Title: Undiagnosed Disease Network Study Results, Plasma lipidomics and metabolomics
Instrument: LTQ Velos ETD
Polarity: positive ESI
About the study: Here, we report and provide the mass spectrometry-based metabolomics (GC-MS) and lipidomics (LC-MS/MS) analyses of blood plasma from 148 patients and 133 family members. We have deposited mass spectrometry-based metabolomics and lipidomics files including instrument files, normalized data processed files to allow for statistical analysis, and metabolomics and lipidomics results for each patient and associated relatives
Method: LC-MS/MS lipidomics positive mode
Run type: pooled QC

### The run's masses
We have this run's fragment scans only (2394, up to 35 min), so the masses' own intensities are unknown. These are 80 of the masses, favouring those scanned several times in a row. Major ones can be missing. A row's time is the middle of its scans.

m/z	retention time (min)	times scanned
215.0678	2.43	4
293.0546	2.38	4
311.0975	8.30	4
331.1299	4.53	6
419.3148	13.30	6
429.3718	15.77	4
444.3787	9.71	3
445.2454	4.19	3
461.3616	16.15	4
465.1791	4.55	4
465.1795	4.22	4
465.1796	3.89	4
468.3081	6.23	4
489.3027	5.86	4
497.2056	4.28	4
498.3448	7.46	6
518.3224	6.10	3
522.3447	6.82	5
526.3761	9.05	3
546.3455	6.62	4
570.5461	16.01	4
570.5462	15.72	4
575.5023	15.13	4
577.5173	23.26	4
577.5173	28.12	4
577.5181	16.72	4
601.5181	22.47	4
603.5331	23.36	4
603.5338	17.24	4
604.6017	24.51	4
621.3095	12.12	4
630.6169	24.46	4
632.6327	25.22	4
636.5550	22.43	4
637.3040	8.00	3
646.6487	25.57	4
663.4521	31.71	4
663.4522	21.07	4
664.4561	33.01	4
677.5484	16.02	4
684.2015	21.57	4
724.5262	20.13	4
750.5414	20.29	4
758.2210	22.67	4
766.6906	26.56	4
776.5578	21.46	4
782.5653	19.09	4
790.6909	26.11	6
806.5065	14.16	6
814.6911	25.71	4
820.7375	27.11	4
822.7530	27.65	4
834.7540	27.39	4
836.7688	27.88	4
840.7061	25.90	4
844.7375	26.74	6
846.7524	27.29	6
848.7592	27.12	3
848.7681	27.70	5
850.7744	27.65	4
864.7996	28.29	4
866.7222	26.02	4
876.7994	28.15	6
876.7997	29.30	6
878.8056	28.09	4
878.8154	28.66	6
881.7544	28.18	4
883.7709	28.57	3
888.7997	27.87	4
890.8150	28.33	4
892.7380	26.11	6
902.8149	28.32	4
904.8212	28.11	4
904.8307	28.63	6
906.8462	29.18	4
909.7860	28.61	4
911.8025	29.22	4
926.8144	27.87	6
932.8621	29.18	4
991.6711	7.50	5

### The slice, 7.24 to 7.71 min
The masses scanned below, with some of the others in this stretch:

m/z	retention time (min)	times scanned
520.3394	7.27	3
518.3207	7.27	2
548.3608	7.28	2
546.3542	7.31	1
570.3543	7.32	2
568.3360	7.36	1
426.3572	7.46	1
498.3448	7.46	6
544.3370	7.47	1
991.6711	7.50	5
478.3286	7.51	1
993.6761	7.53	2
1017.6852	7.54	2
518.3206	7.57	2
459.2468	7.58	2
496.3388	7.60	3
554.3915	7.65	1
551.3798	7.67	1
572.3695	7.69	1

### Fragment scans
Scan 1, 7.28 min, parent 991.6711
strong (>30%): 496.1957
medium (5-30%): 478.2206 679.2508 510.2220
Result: Best ion formula, uncertain: C48H101N2O14P2+.

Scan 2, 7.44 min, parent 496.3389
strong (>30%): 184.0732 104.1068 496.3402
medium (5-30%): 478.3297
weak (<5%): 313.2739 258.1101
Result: Level 3: LPC 16:0 | C24H50NO7P | [M+H]+.
Peak formulas, by exact mass: m/z 104.1068 C5H14NO+; m/z 184.0732 C5H15NO4P+; m/z 478.3297 C24H49NO6P+ (H2O lost); m/z 496.3402 C24H51NO7P+ precursor

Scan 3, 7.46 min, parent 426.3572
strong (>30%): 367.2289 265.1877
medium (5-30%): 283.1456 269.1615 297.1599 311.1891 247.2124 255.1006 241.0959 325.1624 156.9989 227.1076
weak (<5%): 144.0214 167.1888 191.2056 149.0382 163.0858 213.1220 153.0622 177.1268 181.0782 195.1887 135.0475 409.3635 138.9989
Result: Best ion formula, uncertain: C25H48NO4+. A better scan would help confirm this. Some main peaks are unassigned, so the spectrum may be mixed.

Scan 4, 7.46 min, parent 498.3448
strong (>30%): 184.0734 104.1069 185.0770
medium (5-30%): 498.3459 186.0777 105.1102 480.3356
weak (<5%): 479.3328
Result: Best ion formula, uncertain: C24H51NO7P+. What was isolated is the M+2 isotope of that ion.

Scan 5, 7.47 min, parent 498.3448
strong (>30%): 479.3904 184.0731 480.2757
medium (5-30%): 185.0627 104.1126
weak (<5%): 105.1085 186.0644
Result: Best ion formula, uncertain: C24H51NO7P+. What was isolated is the M+2 isotope of that ion.

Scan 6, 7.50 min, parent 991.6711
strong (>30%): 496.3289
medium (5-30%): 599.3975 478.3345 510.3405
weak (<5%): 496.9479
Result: Ion formula C48H101N2O14P2+; adduct and structure open. A better scan would help confirm this.

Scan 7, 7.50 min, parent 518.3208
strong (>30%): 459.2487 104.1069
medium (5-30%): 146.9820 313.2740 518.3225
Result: Comes out with scan 2, and together they fit one molecule, C24H50NO7P, as [M+H]+ there and [M+Na]+ here. Probably LPC 16:0, C24H50NO7P, as [M+Na]+.
Peak formulas, by exact mass: m/z 104.1069 C5H14NO+; m/z 146.9820 C2H5NaO4P+; m/z 313.2740 C19H37O3+; m/z 459.2487 C21H41NaO7P+ (C3H9N lost); m/z 518.3225 C24H50NNaO7P+ precursor

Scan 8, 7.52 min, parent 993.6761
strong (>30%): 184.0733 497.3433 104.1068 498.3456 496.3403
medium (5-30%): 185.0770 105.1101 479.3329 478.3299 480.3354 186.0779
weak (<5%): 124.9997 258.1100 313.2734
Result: Best ion formula, uncertain: C48H101N2O14P2+. What was isolated is the M+2 isotope of that ion.

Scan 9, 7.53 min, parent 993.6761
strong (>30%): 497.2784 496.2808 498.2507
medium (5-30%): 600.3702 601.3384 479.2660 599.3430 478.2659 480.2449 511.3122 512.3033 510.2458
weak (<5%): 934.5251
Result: Best ion formula, uncertain: C48H101N2O14P2+. What was isolated is the M+2 isotope of that ion.

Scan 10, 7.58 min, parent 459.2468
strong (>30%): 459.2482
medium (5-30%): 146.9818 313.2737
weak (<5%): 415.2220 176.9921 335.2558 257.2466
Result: [M+Na]+ of C21H41O7P; a weak lead is C=COP(=O)(O)OCC(O)COC(=O)CCCCCCCCCCCCCCC or something close to it. Class: Glycerophospholipids.
Peak formulas, by exact mass: m/z 146.9818 C2H5NaO4P+; m/z 313.2737 C19H37O3+ (C2H4NaO4P lost); m/z 415.2220 C19H37NaO6P+ (C2H4O lost); m/z 459.2482 C21H41NaO7P+ precursor
Candidates for C21H41O7P [M+Na]+, with the chance of each: C=COP(=O)(O)OCC(O)COC(=O)CCCCCCCCCCCCCCC (0.25); CCCCCCCCCCCCCCCC(=O)OCC(O)COP1(=O)OCCO1 (in silico) (0.10); something else (0.65)

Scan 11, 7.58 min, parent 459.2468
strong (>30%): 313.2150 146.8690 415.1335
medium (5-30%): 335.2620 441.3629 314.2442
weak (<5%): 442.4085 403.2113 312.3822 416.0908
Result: Best ion formula, uncertain: C21H41NaO7P+. A better scan would help confirm this.

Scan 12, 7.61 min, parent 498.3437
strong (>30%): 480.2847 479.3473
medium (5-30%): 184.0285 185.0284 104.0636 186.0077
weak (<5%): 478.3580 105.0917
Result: Best ion formula, uncertain: C27H48NO7+. A better scan would help confirm this. Some main peaks are unassigned, so the spectrum may be mixed.

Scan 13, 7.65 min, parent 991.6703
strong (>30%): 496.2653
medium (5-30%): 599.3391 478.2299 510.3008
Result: Ion formula C48H101N2O14P2+; adduct and structure open. A better scan would help confirm this.
Peak formulas, by exact mass: m/z 510.3008 C34H40NO3+

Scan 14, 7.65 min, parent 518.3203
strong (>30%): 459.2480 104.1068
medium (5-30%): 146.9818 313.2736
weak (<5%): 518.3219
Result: This mass peaks at the same time as that of scan 2, and together they fit one molecule, C24H50NO7P, as [M+H]+ there and [M+Na]+ here. Probably LPC 16:0, C24H50NO7P, as [M+Na]+.
Peak formulas, by exact mass: m/z 104.1068 C5H14NO+; m/z 146.9818 C2H5NaO4P+; m/z 313.2736 C19H37O3+; m/z 459.2480 C21H41NaO7P+ (C3H9N lost); m/z 518.3219 C24H50NNaO7P+ precursor

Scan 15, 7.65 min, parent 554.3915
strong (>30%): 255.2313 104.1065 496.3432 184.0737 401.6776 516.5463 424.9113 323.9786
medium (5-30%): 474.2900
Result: Best ion formula, uncertain: C26H57N3O7P+. A better scan would help confirm this.
Peak formulas, by exact mass: m/z 104.1065 C5H14NO+; m/z 184.0737 C5H15NO4P+; m/z 255.2313 C16H31O2+

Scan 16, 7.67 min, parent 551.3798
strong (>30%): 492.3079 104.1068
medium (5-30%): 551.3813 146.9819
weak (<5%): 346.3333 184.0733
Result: Losses from the precursor: C3H9N to 492.3079. Fragments with one fitting formula: 104.1068 C5H14NO+. Often a marker: 104.1068 (choline); isomers are possible. Formula: undetermined. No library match.

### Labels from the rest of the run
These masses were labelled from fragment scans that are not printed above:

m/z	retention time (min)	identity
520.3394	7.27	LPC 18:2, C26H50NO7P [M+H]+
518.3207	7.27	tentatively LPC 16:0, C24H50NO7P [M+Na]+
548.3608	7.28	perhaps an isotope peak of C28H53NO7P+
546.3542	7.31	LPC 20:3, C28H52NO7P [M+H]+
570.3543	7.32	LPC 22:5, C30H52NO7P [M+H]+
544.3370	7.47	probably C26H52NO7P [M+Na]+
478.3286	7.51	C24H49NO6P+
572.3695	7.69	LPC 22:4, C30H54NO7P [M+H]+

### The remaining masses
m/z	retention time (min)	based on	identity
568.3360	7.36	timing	probably [M+Na]+ of the molecule that gives 546.3542 (LPC 20:3)
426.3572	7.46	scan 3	tentatively C25H48NO4+ (the spectrum may be mixed)
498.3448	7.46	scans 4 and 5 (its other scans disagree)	perhaps an isotope peak of C24H51NO7P+
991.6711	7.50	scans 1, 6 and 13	tentatively C48H101N2O14P2+
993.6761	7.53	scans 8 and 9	perhaps an isotope peak of C48H101N2O14P2+
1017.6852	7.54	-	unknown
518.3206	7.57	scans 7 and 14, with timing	probably [M+Na]+ of the molecule that gives 496.3388 (LPC 16:0)
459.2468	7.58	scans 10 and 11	tentatively C=COP(=O)(O)OCC(O)COC(=O)CCCCCCCCCCCCCCC or an isomer, C21H41O7P [M+Na]+
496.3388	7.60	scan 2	LPC 16:0, C24H50NO7P [M+H]+
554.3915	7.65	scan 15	tentatively C26H57N3O7P+
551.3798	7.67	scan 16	unknown

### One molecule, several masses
- At 7.31 min, 2 masses probably come from one molecule, LPC 20:3 (C28H52NO7P): 546.3542 [M+H]+ and 568.3360 [M+Na]+.
- At 7.60 min, 2 masses probably come from one molecule, LPC 16:0 (C24H50NO7P): 496.3388 [M+H]+ and 518.3206 [M+Na]+.